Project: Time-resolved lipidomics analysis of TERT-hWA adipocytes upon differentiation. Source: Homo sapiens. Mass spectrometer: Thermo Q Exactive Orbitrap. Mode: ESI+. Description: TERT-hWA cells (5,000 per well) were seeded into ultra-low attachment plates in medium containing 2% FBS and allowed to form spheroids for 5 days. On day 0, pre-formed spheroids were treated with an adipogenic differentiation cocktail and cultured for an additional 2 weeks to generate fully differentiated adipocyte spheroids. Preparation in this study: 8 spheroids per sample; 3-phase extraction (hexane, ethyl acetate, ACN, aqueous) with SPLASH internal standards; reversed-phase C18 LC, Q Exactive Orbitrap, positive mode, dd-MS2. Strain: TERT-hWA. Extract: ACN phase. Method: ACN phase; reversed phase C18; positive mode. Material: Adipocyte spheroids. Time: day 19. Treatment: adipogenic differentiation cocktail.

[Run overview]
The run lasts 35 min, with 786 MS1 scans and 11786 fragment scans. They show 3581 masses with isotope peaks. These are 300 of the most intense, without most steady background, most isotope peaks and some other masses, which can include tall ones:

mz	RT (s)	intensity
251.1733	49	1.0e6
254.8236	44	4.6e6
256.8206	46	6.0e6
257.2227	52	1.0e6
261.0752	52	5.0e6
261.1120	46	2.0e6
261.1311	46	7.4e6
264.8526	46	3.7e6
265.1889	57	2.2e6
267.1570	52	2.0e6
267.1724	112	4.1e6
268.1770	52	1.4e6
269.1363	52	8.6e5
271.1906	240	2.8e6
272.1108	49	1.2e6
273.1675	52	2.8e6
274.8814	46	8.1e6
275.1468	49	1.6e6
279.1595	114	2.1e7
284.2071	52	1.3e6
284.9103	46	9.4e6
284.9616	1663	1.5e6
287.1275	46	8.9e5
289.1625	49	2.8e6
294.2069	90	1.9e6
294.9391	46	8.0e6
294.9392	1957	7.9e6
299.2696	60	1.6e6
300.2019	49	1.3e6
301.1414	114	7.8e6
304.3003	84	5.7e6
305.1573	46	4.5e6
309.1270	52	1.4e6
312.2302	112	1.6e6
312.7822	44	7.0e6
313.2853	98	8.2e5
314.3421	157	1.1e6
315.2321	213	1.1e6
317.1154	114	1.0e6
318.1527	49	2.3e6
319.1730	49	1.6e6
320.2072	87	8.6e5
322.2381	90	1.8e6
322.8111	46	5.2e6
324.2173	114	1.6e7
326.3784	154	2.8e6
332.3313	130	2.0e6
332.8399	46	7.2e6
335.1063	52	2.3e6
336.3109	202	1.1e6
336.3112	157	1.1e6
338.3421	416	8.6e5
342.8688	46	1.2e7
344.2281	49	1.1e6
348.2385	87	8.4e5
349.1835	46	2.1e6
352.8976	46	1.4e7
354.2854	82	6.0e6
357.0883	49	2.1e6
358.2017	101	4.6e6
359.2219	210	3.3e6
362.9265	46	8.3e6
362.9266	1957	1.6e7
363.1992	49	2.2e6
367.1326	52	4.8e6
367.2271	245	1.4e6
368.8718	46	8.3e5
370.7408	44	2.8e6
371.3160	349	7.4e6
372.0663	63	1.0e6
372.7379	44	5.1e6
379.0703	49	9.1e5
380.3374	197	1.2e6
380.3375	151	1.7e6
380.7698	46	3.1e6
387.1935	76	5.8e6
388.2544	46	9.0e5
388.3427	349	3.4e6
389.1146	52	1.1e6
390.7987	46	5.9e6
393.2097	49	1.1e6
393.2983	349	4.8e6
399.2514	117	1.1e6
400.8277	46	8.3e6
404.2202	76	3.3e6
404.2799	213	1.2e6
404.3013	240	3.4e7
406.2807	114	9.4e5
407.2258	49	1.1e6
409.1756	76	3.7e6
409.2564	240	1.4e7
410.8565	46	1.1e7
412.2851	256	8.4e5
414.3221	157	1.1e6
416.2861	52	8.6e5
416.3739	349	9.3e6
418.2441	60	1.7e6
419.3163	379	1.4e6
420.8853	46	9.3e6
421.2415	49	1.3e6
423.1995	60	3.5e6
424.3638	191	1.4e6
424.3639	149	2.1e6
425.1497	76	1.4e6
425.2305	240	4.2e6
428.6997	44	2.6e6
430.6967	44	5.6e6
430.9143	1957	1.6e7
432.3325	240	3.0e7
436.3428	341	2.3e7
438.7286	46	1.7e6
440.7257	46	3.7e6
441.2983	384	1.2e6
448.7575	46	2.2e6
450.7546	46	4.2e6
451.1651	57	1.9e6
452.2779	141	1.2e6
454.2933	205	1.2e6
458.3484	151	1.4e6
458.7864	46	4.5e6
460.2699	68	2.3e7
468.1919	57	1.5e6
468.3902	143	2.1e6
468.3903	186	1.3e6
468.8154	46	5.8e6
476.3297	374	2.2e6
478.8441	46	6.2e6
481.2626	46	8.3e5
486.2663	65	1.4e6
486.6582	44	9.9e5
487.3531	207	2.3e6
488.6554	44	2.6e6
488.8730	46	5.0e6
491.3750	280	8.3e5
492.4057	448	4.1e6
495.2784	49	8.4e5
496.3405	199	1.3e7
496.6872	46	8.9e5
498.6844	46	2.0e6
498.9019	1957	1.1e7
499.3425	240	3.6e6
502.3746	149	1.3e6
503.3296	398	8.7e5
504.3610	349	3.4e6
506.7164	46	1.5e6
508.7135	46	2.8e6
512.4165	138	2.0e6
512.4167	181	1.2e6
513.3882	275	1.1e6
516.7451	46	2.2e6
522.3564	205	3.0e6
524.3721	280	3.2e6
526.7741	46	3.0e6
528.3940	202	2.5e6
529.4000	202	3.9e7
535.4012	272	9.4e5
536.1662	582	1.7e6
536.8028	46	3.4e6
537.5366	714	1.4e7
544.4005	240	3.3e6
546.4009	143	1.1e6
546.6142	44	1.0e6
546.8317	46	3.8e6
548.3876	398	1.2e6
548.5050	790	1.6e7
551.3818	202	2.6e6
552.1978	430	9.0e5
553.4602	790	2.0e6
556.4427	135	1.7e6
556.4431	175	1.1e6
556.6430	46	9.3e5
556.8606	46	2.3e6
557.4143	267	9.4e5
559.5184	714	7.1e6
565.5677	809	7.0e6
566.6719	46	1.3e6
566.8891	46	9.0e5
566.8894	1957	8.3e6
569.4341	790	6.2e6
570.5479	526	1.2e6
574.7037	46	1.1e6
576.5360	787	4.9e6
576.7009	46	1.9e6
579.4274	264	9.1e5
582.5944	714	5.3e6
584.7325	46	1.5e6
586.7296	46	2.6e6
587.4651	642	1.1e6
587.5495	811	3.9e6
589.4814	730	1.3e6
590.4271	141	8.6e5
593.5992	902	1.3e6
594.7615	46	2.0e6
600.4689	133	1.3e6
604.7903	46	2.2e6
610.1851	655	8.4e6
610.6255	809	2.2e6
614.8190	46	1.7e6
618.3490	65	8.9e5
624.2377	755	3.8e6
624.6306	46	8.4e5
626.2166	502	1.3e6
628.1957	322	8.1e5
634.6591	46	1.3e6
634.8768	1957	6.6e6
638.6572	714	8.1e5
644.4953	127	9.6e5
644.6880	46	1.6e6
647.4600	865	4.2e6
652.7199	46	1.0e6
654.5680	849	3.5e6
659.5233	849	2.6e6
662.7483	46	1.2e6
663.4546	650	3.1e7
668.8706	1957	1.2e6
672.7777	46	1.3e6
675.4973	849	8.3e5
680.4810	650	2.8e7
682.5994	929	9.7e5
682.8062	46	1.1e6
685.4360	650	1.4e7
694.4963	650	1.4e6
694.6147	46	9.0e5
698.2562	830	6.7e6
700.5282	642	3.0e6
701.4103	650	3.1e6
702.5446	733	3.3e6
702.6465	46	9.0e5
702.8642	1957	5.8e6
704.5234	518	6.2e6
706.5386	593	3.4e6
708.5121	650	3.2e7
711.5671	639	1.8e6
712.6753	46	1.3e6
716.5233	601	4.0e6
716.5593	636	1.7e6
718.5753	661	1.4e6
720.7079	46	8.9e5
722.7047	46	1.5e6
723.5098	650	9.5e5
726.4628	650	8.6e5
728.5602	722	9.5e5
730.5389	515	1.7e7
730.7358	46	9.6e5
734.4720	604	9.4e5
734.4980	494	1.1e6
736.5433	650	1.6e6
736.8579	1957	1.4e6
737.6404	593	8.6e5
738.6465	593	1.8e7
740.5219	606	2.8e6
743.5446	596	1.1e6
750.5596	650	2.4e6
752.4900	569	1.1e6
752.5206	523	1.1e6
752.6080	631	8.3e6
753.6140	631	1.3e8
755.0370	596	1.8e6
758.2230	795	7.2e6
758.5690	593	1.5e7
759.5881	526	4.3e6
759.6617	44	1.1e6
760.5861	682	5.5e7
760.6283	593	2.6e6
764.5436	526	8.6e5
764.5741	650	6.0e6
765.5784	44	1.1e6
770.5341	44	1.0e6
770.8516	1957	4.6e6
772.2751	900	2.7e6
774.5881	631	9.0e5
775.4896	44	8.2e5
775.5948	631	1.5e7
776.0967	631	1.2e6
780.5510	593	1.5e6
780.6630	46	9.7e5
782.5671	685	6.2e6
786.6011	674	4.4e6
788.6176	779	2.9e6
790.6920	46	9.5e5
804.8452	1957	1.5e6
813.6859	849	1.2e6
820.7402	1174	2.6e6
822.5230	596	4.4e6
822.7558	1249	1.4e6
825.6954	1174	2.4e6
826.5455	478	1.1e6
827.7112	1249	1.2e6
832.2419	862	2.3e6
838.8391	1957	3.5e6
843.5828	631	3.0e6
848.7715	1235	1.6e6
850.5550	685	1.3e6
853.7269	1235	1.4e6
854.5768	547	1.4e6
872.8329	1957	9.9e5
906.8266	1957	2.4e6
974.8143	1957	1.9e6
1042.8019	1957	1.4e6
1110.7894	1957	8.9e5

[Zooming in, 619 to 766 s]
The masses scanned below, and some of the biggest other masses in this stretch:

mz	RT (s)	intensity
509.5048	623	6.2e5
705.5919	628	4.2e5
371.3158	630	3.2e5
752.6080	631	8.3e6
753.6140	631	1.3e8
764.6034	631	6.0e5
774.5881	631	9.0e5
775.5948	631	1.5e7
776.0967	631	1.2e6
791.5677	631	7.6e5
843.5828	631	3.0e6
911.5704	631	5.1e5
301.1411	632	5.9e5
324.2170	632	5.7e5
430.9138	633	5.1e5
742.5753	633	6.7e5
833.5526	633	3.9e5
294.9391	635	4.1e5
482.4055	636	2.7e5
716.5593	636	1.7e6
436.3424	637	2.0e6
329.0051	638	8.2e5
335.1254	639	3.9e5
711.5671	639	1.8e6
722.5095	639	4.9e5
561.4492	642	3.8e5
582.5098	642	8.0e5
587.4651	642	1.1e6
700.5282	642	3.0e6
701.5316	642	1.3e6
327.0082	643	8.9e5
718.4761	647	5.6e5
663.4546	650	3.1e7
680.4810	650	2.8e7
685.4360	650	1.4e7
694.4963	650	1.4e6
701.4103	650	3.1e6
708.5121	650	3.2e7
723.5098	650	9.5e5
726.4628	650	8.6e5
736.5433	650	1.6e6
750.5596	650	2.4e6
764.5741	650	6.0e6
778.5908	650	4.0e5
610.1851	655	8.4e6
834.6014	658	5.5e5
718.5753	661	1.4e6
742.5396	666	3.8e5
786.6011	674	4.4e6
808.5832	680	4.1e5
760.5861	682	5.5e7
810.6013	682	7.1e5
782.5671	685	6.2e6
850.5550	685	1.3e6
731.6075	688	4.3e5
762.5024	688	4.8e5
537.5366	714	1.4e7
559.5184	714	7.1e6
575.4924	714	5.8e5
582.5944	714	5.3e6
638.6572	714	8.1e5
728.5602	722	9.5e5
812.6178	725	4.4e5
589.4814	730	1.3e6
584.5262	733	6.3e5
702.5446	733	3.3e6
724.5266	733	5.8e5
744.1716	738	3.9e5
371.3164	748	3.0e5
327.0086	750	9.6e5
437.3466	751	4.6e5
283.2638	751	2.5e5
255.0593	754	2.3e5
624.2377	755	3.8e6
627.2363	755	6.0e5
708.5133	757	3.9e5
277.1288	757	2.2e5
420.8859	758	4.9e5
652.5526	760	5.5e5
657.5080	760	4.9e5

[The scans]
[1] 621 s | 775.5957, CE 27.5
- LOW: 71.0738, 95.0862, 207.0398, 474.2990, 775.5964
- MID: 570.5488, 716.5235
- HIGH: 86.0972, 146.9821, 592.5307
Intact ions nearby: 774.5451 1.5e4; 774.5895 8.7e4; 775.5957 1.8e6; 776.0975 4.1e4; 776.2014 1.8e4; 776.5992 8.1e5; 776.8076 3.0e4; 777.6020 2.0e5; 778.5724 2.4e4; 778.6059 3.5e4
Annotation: Ion formula probably C42H84N2O8P+. Another ion of the same compound would help confirm this. Estimated probability 0.69.
Fragment ions:
- 86.0972 C5H12N+
- 207.0398 C9H7N2O4+
- 570.5488 C35H72NO4+
- 592.5307 C37H70NO4+ (loss of C5H14NO4P)
- 716.5235 C39H75NO8P+ (loss of C3H9N)
- 775.5964 C42H84N2O8P+ (precursor)

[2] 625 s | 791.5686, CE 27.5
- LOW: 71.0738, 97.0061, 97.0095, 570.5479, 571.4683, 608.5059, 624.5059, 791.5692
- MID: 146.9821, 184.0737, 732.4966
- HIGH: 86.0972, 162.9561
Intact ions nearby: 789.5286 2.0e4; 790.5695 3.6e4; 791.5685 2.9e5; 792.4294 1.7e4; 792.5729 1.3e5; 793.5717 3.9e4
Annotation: Precursor loses C3H9N to 732.4966. Low-mass fragments fit 86.0972 C5H12N+.

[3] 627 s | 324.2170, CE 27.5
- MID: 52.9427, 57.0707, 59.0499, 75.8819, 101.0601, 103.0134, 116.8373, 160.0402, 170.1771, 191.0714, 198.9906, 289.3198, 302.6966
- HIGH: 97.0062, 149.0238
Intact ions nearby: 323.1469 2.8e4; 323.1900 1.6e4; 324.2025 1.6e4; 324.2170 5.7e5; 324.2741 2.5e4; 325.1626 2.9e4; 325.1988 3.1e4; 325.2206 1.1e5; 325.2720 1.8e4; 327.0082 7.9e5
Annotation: Ion formula C18H30NO4+; adduct and structure open. This scan alone may not settle the call. Estimated probability 0.91.
Fragment ions:
- 57.0707 C4H9+
- 59.0499 C3H7O+
- 101.0601 C5H9O2+
- 149.0238 C8H5O3+
- 160.0402 C9H6NO2+
Candidates for C18H26O4 [M+NH4]+, with the chance of each:
- 0.09 2-O-heptyl 1-O-propyl benzene-1,2-dicarboxylate, CCCCCCCOC(=O)c1ccccc1C(=O)OCCC
- 0.04 4-O-heptyl 1-O-propyl benzene-1,4-dicarboxylate, CCCCCCCOC(=O)c1ccc(C(=O)OCCC)cc1
- 0.03 CCCOC(=O)c1ccccc1C(=O)OC(C(C)C)C(C)C
- 0.84 none of these

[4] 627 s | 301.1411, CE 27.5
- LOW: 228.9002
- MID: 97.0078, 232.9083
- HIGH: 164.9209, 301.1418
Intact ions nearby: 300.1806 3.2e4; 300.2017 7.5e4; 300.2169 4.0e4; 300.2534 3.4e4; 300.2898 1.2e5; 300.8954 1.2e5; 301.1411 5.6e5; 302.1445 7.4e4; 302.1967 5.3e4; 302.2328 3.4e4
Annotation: Ion formula C16H22NaO4+; adduct and structure open. Another ion of the same compound would help confirm this. Much of the strong signal is not assigned to this ion.

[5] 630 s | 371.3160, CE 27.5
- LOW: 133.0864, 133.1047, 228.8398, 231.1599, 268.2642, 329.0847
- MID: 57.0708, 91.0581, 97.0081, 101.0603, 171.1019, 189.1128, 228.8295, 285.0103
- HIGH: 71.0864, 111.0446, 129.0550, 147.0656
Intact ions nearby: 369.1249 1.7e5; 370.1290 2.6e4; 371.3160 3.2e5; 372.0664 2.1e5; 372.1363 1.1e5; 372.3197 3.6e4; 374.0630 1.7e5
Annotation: [M+H]+ of C22H42O4; best candidate, uncertain: Di(2-ethylhexyl) adipate, CCCCC(CC)COC(=O)CCCCC(=O)OCC(CC)CCCC. Estimated probability 0.66. Class: Fatty Acyls.
Fragment ions:
- 57.0708 C4H9+
- 71.0864 C5H11+
- 101.0603 C5H9O2+
- 111.0446 C6H7O2+
- 129.0550 C6H9O3+
- 147.0656 C6H11O4+
- 171.1019 C9H15O3+
- 189.1128 C9H17O4+ (loss of C13H26)
- 231.1599 C12H23O4+ (loss of C10H20)
Candidates for C22H42O4 [M+H]+, with the chance of each:
- 0.66 Di(2-ethylhexyl) adipate, CCCCC(CC)COC(=O)CCCCC(=O)OCC(CC)CCCC
- 0.08 Dioctyl adipate, CCCCCCCCOC(=O)CCCCC(=O)OCCCCCCCC
- 0.26 none of these

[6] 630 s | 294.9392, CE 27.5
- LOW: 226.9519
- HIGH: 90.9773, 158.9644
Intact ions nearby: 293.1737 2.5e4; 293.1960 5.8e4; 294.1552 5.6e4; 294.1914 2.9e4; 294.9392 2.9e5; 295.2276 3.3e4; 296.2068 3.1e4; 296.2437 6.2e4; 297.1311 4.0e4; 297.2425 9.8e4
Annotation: Likely salt cluster ion. Estimated probability 0.80.

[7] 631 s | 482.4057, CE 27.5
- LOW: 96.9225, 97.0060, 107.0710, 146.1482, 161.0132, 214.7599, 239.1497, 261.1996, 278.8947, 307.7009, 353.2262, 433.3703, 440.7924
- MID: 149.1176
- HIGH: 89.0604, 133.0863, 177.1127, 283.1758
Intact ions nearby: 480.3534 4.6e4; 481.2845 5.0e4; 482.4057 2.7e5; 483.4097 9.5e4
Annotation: Ion C25H56NO7+, likely [M+NH4]+ of C25H52O7; structure open. Estimated probability 0.88. Class: Organooxygen compounds.
Fragment ions:
- 107.0710 C4H11O3+
- 149.1176 C7H17O3+
- 239.1497 C10H23O6+
- 283.1758 C12H27O7+ (loss of C13H29N)
Candidates for C25H52O7 [M+NH4]+, with the chance of each:
- 0.27 CCCCCCCCCCCCCOCCOCCOCCOCCOCCOCCO
- 0.08 CCCCCCCCCCCC(C)OCCOCCOCCOCCOCCOCCO (in silico)
- 0.65 none of these

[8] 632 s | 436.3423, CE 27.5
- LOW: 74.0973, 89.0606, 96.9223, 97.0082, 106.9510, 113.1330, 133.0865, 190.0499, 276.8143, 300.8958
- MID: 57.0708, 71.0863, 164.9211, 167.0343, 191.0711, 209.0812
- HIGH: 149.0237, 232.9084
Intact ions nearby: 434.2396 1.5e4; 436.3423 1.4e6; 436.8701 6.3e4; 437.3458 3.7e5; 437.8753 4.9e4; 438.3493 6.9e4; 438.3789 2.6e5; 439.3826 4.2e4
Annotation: [M+NH4]+ of C26H42O4; a weak lead is Diisononyl phthalate, CC(C)CCCCCCOC(=O)c1ccccc1C(=O)OCCCCCCC(C)C or something close to it. Estimated probability 0.68. Class: Benzene and substituted derivatives.
Fragment ions:
- 57.0708 C4H9+
- 71.0863 C5H11+
- 113.1330 C8H17+
- 149.0237 C8H5O3+
- 167.0343 C8H7O4+
- 191.0711 C11H11O3+
- 209.0812 C11H13O4+
Candidates for C26H42O4 [M+NH4]+, with the chance of each:
- 0.27 Diisononyl phthalate, CC(C)CCCCCCOC(=O)c1ccccc1C(=O)OCCCCCCC(C)C
- 0.03 3-O-pentadecyl 1-O-propyl benzene-1,3-dicarboxylate, CCCCCCCCCCCCCCCOC(=O)c1cccc(C(=O)OCCC)c1
- 0.03 Dinonyl phthalate, CCCCCCCCCOC(=O)c1ccccc1C(=O)OCCCCCCCCC
- 0.03 Octyl decyl phthalate, CCCCCCCCCCOC(=O)c1ccccc1C(=O)OCCCCCCCC
- 0.64 none of these

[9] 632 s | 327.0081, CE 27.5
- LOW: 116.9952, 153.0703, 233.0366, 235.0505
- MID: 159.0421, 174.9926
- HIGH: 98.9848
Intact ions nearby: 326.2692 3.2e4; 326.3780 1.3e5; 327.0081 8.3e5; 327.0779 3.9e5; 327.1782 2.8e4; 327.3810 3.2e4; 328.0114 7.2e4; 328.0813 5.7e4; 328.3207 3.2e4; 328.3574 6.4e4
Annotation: Ion formula probably C9H19Cl3O4P+.

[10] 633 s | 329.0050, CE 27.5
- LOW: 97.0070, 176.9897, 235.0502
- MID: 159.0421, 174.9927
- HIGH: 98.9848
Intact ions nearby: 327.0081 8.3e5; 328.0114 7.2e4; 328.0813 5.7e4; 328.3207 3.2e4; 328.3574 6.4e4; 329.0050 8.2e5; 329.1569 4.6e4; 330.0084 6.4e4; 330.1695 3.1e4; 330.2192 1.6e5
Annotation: Ion formula probably C9H19Cl3O4P+. What was isolated is the M+2 isotope of that ion.

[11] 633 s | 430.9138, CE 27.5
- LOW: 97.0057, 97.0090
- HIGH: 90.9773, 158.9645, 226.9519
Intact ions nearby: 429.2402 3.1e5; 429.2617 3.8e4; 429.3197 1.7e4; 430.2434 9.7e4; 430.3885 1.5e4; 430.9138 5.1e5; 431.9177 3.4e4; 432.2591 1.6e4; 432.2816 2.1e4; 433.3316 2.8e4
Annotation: Likely salt cluster ion. Estimated probability 0.84.

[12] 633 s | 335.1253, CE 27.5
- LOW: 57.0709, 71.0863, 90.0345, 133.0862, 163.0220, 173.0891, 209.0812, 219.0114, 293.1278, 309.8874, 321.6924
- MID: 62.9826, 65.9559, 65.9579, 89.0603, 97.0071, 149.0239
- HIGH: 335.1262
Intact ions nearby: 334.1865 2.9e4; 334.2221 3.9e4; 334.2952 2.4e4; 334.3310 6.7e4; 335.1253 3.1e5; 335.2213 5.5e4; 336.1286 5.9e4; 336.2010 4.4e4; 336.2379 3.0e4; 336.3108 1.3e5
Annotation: Ion formula C19H20NaO4+; adduct and structure open. Another ion of the same compound would help confirm this.

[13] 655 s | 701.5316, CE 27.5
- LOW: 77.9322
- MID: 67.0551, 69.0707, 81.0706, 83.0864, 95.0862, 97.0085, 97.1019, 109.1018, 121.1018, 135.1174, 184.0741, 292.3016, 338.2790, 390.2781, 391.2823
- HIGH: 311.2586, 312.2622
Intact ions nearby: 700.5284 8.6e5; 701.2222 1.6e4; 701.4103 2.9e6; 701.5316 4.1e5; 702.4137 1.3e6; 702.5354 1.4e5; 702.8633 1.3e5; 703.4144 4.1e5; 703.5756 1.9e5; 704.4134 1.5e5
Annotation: Probably PE O-34:3, C39H74NO7P, as [M+H]+. What was isolated is the M+1 isotope of that ion. Estimated probability 0.88. The spectrum may be mixed.

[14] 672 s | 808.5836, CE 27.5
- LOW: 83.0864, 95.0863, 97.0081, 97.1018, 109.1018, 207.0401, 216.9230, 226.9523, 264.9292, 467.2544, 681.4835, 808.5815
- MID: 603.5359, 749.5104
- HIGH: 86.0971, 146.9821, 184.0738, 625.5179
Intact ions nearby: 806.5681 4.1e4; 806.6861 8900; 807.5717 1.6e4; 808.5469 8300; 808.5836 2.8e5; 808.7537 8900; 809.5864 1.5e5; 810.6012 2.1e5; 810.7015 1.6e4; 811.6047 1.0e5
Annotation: Ion C44H84NNaO8P+, likely [M+Na]+ of C44H84NO8P; structure open. Estimated probability 0.71. Class: Glycerophospholipids.
Fragment ions:
- 86.0971 C5H12N+
- 146.9821 C2H5NaO4P+
- 207.0401 C5H13NaO5P+
- 467.2544 C23H41NaO6P+
- 603.5359 C39H71O4+
- 749.5104 C41H75NaO8P+ (loss of C3H9N)
- 808.5815 C44H84NNaO8P+ (precursor)

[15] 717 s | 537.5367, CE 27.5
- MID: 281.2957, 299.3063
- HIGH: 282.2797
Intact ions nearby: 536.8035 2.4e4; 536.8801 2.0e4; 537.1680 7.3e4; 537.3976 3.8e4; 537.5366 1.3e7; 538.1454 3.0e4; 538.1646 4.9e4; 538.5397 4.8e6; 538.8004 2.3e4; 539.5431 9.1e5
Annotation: [M+H]+ of C34H68N2O2; probably N-[2-(hexadecanoylamino)ethyl]hexadecanamide, CCCCCCCCCCCCCCCC(=O)NCCNC(=O)CCCCCCCCCCCCCCC or a near isomer. Estimated probability 0.73. Class: Fatty Acyls.
Fragment ions:
- 281.2957 C18H37N2+
- 282.2797 C18H36NO+
- 299.3063 C18H39N2O+

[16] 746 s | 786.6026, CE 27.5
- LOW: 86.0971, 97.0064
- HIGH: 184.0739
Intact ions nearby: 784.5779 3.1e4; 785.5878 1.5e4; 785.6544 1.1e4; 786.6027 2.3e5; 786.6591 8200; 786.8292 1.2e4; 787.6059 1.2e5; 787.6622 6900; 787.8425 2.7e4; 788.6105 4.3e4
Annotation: This mass peaks at the same time as that of scan 14, and together they fit one molecule, C44H84NO8P, as [M+Na]+ there and [M+H]+ here. Level 3: PC 36:2 | C44H84NO8P | [M+H]+.
Fragment ions:
- 86.0971 C5H12N+
- 184.0739 C5H15NO4P+

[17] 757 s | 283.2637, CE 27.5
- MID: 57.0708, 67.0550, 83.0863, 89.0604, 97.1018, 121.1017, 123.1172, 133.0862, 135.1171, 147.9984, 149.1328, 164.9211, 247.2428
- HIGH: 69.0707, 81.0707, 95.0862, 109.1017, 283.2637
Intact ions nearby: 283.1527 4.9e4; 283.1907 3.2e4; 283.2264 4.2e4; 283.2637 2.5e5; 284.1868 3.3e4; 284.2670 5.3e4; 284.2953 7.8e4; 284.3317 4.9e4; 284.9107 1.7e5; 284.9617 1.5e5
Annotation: Ion C18H35O2+, likely [M+H]+ of C18H34O2; structure open. Estimated probability 0.79.
Fragment ions:
- 57.0708 C4H9+
- 67.0550 C5H7+
- 69.0707 C5H9+
- 81.0707 C6H9+
- 83.0863 C6H11+
- 95.0862 C7H11+ (loss of C11H24O2)
- 97.1018 C7H13+ (loss of C11H22O2)
- 109.1017 C8H13+ (loss of C10H22O2)
- 121.1017 C9H13+
- 123.1172 C9H15+ (loss of C9H20O2)
- 135.1171 C10H15+
- 149.1328 C11H17+
- 247.2428 C18H31+ (loss of 2 H2O)
- 283.2637 C18H35O2+ (precursor)

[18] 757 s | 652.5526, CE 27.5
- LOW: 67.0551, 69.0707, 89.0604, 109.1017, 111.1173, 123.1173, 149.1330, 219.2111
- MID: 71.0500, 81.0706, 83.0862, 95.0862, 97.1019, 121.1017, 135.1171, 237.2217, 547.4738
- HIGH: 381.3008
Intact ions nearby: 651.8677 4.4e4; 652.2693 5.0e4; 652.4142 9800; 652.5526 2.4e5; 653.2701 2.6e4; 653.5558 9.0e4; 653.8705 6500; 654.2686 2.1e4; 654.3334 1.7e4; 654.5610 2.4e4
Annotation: Ion formula probably C39H74NO6+.
Fragment ions:
- 67.0551 C5H7+
- 69.0707 C5H9+
- 71.0500 C4H7O+
- 81.0706 C6H9+
- 83.0862 C6H11+
- 95.0862 C7H11+
- 97.1019 C7H13+
- 109.1017 C8H13+
- 111.1173 C8H15+
- 121.1017 C9H13+
- 123.1173 C9H15+
- 135.1171 C10H15+
- 149.1330 C11H17+
- 219.2111 C16H27+
- 237.2217 C16H29O+
- 381.3008 C23H41O4+
- 547.4738 C35H63O4+ (loss of C4H11NO2)

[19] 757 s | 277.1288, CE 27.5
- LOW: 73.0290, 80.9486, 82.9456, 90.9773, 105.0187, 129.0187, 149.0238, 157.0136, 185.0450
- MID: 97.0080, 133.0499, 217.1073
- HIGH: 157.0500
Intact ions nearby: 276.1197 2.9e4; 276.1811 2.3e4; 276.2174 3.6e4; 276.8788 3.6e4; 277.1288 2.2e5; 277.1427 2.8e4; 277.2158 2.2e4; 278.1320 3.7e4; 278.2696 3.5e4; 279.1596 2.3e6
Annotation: Likely Triethyl citrate, CCOC(=O)CC(O)(CC(=O)OCC)C(=O)OCC (C12H20O7, [M+H]+). Estimated probability 0.90. Class: Carboxylic acids and derivatives.
Fragment ions:
- 129.0187 C5H5O4+ (loss of C7H16O3)
- 133.0499 C5H9O4+ (loss of C7H12O3)
- 157.0500 C7H9O4+ (loss of C5H12O3)
- 217.1073 C10H17O5+ (loss of C2H4O2)
Candidates for C12H20O7 [M+H]+, with the chance of each:
- 0.90 Triethyl citrate, CCOC(=O)CC(O)(CC(=O)OCC)C(=O)OCC
- 0.10 none of these

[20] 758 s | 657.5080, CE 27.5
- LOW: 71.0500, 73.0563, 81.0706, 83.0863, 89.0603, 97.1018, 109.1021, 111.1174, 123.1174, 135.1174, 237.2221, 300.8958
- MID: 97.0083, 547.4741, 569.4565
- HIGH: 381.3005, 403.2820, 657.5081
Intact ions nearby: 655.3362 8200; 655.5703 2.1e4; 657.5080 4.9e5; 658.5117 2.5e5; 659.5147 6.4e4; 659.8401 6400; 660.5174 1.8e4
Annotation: Ion formula probably C39H70NaO6+.
Fragment ions:
- 71.0500 C4H7O+
- 81.0706 C6H9+
- 83.0863 C6H11+
- 97.1018 C7H13+
- 109.1021 C8H13+
- 111.1174 C8H15+
- 123.1174 C9H15+
- 135.1174 C10H15+
- 237.2221 C16H29O+
- 381.3005 C23H41O4+
- 403.2820 C23H40NaO4+
- 547.4741 C35H63O4+ (loss of C4H7NaO2)
- 657.5081 C39H70NaO6+ (precursor)

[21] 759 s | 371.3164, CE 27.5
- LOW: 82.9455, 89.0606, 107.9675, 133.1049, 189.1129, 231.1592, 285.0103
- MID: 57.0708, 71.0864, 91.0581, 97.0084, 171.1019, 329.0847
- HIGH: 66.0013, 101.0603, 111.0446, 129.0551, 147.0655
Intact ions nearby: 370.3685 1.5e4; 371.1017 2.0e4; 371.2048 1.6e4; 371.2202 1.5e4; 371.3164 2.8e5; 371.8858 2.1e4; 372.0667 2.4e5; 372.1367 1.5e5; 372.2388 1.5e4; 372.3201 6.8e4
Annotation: [M+H]+ of C22H42O4; best candidate, uncertain: Di(2-ethylhexyl) adipate, CCCCC(CC)COC(=O)CCCCC(=O)OCC(CC)CCCC. Estimated probability 0.66. Class: Fatty Acyls.
Fragment ions:
- 57.0708 C4H9+
- 71.0864 C5H11+
- 101.0603 C5H9O2+
- 111.0446 C6H7O2+
- 129.0551 C6H9O3+
- 147.0655 C6H11O4+
- 171.1019 C9H15O3+
- 189.1129 C9H17O4+ (loss of C13H26)
- 231.1592 C12H23O4+ (loss of C10H20)
Candidates for C22H42O4 [M+H]+, with the chance of each:
- 0.66 Di(2-ethylhexyl) adipate, CCCCC(CC)COC(=O)CCCCC(=O)OCC(CC)CCCC
- 0.08 Dioctyl adipate, CCCCCCCCOC(=O)CCCCC(=O)OCCCCCCCC
- 0.26 none of these

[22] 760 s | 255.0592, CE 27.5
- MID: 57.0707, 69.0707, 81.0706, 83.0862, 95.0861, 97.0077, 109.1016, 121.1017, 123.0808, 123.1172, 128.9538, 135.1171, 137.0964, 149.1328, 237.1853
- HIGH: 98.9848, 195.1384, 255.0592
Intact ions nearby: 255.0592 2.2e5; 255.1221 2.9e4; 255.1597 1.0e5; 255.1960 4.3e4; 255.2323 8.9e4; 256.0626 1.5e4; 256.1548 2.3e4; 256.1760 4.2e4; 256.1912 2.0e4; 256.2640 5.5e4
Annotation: Unassigned. The spectrum may be mixed.

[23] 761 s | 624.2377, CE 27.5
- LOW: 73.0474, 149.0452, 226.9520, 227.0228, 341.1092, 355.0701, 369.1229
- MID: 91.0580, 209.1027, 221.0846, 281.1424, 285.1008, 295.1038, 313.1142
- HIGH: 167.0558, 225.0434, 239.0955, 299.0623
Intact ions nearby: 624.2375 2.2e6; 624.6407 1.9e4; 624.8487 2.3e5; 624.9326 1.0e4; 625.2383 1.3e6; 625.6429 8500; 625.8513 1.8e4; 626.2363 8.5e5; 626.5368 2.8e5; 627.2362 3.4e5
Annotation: Likely siloxane background ion. Estimated probability 0.95.

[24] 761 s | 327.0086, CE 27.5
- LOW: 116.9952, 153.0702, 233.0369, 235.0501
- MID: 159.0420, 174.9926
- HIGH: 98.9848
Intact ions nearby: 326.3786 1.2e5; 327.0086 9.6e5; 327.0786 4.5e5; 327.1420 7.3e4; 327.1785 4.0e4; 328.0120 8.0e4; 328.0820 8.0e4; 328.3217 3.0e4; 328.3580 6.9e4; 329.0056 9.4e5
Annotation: Ion formula probably C9H19Cl3O4P+.

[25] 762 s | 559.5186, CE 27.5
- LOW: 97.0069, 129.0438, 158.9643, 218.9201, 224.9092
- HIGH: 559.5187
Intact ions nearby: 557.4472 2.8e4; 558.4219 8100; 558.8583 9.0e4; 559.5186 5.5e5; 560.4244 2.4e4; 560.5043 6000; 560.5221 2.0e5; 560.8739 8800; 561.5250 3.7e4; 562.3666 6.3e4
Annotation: This mass peaks at the same time as that of scan 15, and together they fit one molecule, C34H68N2O2, as [M+H]+ there and [M+Na]+ here. That would make the ion C34H68N2NaO2+.

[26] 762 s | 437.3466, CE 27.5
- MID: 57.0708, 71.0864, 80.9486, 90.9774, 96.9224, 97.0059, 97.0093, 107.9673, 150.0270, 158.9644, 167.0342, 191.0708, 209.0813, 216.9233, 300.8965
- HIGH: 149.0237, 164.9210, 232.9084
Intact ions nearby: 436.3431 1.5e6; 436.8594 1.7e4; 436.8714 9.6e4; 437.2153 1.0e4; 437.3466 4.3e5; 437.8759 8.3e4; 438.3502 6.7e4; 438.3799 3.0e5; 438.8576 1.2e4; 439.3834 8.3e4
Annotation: Ion formula C26H46NO4+; adduct and structure open. What was isolated is the M+1 isotope of that ion.

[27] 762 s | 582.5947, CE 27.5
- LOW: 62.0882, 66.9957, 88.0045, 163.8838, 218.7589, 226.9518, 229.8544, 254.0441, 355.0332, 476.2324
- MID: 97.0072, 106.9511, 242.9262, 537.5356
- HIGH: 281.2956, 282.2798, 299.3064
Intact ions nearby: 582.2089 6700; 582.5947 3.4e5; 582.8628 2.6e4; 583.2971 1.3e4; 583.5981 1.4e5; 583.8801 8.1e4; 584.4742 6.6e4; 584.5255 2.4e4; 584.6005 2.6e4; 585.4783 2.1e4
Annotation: Tentative formulas, best first: C36H76N3O2+ 0.20.

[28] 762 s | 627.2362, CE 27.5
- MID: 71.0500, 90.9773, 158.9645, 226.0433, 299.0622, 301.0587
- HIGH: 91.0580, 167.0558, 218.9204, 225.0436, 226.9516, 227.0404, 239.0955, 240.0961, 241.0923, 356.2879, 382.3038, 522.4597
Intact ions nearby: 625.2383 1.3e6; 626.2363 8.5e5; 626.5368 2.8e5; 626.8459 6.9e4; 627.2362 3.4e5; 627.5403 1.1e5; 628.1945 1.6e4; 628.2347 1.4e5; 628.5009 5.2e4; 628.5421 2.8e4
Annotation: No annotation.

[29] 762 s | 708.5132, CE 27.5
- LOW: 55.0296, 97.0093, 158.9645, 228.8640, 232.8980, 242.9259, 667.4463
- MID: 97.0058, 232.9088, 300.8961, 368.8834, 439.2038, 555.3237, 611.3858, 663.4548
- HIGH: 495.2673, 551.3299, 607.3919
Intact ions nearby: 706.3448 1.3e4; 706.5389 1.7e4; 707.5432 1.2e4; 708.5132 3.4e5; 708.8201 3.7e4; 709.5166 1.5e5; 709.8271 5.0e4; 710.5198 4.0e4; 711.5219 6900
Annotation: Precursor loses C2H7N to 663.4548. Low-mass fragments fit 55.0296 C2H3N2+.

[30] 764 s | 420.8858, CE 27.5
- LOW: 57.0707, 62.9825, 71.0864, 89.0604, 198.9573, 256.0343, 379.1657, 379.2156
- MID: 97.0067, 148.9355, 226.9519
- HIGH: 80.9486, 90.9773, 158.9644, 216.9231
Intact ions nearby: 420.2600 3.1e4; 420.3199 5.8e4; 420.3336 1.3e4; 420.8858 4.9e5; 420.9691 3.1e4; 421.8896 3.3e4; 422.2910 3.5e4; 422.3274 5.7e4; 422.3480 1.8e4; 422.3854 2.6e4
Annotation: Likely inorganic or metal-containing ion. Estimated probability 0.80.

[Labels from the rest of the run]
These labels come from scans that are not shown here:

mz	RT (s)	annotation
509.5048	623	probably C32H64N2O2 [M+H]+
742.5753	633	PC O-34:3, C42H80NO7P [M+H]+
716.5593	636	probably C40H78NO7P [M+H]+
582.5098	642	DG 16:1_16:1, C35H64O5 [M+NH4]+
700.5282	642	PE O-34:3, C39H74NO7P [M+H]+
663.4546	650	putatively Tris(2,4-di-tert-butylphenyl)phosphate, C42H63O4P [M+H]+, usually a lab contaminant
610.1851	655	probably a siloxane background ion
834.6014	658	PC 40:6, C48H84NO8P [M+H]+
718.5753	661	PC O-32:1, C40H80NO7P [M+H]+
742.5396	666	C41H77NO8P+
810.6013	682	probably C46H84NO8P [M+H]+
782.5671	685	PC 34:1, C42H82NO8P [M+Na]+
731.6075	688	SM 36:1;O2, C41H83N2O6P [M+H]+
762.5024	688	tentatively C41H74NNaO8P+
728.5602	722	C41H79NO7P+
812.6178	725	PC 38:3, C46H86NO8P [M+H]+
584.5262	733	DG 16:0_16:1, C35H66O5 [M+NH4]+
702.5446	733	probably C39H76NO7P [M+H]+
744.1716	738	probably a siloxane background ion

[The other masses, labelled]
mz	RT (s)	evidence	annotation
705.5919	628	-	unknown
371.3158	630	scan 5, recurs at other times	tentatively Di(2-ethylhexyl) adipate, C22H42O4 [M+H]+, usually a lab contaminant (perhaps background, or a peak's tail)
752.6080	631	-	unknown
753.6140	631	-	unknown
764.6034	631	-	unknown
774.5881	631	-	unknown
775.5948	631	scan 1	tentatively C42H84N2O8P+
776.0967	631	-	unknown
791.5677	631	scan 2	unknown
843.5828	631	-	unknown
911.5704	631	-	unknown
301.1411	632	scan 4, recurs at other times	probably C16H22NaO4+ (the spectrum may be mixed) (perhaps background, or a peak's tail)
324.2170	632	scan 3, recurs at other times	probably C18H30NO4+ (perhaps background, or a peak's tail)
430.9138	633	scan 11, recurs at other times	probably a salt cluster ion (perhaps background, or a peak's tail)
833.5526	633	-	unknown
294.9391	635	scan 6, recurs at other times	probably a salt cluster ion (perhaps background, or a peak's tail)
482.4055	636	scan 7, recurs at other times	probably C25H52O7 [M+NH4]+ (perhaps background, or a peak's tail)
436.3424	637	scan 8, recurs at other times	tentatively Diisononyl phthalate or an isomer, C26H42O4 [M+NH4]+, usually a lab contaminant (perhaps background, or a peak's tail)
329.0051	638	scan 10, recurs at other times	perhaps an isotope peak of C9H19Cl3O4P+ (perhaps background, or a peak's tail)
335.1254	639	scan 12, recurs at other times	probably C19H20NaO4+ (perhaps background, or a peak's tail)
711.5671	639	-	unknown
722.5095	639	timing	probably [M+Na]+ of the molecule that gives 700.5282 (PE O-34:3)
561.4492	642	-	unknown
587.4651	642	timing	probably [M+Na]+ of the molecule that gives 582.5098 (DG 16:1_16:1)
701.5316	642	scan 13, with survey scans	probably an isotope peak of 700.5282
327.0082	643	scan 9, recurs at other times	tentatively C9H19Cl3O4P+ (perhaps background, or a peak's tail)
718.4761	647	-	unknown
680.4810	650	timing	probably [M+NH4]+ of the molecule that gives 663.4546 (putatively Tris(2,4-di-tert-butylphenyl)phosphate), usually a lab contaminant
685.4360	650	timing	probably [M+Na]+ of the molecule that gives 663.4546 (putatively Tris(2,4-di-tert-butylphenyl)phosphate), usually a lab contaminant
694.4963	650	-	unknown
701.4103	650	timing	probably [M+K]+ of the molecule that gives 663.4546 (putatively Tris(2,4-di-tert-butylphenyl)phosphate), usually a lab contaminant
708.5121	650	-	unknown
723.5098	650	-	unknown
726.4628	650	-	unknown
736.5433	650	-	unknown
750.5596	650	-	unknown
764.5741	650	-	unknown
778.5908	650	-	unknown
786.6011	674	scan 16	PC 36:2, C44H84NO8P [M+H]+
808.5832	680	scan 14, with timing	probably [M+Na]+ of the molecule that gives 786.6011 (PC 36:2)
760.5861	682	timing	probably [M+H]+ of the molecule that gives 782.5671 (PC 34:1)
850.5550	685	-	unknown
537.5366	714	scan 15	likely N-[2-(hexadecanoylamino)ethyl]hexadecanamide or an isomer, C34H68N2O2 [M+H]+, usually a lab contaminant
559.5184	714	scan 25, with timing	probably [M+Na]+ of the molecule that gives 537.5366 (likely N-[2-(hexadecanoylamino)ethyl]hexadecanamide or an isomer), usually a lab contaminant
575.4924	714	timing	probably [M+K]+ of the molecule that gives 537.5366 (likely N-[2-(hexadecanoylamino)ethyl]hexadecanamide or an isomer), usually a lab contaminant
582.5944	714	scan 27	unknown
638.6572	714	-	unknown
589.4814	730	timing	probably [M+Na]+ of the molecule that gives 584.5262 (DG 16:0_16:1)
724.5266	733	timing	probably [M+Na]+ of the molecule that gives 702.5446 (C39H76NO7P)
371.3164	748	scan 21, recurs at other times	tentatively Di(2-ethylhexyl) adipate, C22H42O4 [M+H]+, usually a lab contaminant (perhaps background, or a peak's tail)
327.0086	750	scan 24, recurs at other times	tentatively C9H19Cl3O4P+ (perhaps background, or a peak's tail)
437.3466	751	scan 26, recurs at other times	perhaps an isotope peak of C26H46NO4+ (perhaps background, or a peak's tail)
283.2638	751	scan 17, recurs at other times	probably C18H34O2 [M+H]+ (perhaps background, or a peak's tail)
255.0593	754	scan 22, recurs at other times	unknown (perhaps background, or a peak's tail)
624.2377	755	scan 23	probably a siloxane background ion
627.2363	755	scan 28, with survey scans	probably an isotope peak of 624.2377
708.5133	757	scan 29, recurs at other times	unknown (perhaps background, or a peak's tail)
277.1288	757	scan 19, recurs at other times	likely Triethyl citrate, C12H20O7 [M+H]+, usually a lab contaminant (perhaps background, or a peak's tail)
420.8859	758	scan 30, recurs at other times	probably an inorganic or metal-containing ion (perhaps background, or a peak's tail)
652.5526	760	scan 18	tentatively C39H74NO6+
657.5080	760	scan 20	tentatively C39H70NaO6+

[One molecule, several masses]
- At 642 s, 2 masses probably come from one molecule, PE O-34:3 (C39H74NO7P): 700.5282 [M+H]+ and 722.5095 [M+Na]+.
- At 642 s, 2 masses probably come from one molecule, DG 16:1_16:1 (C35H64O5): 582.5098 [M+NH4]+ and 587.4651 [M+Na]+.
- At 650 s, 4 masses probably come from one molecule, putatively Tris(2,4-di-tert-butylphenyl)phosphate (C42H63O4P), usually a lab contaminant: 663.4546 [M+H]+, 685.4360 [M+Na]+, 680.4810 [M+NH4]+ and 701.4103 [M+K]+.
- At 674 s, 2 masses probably come from one molecule, PC 36:2 (C44H84NO8P): 786.6011 [M+H]+ and 808.5832 [M+Na]+.
- At 685 s, 2 masses probably come from one molecule, PC 34:1 (C42H82NO8P): 782.5671 [M+Na]+ and 760.5861 [M+H]+.
- At 714 s, 3 masses probably come from one molecule, likely N-[2-(hexadecanoylamino)ethyl]hexadecanamide or an isomer (C34H68N2O2), usually a lab contaminant: 537.5366 [M+H]+, 559.5184 [M+Na]+ and 575.4924 [M+K]+.
- At 733 s, 2 masses probably come from one molecule, DG 16:0_16:1 (C35H66O5): 584.5262 [M+NH4]+ and 589.4814 [M+Na]+.
- At 733 s, 2 masses probably come from one molecule, C39H76NO7P: 702.5446 [M+H]+ and 724.5266 [M+Na]+.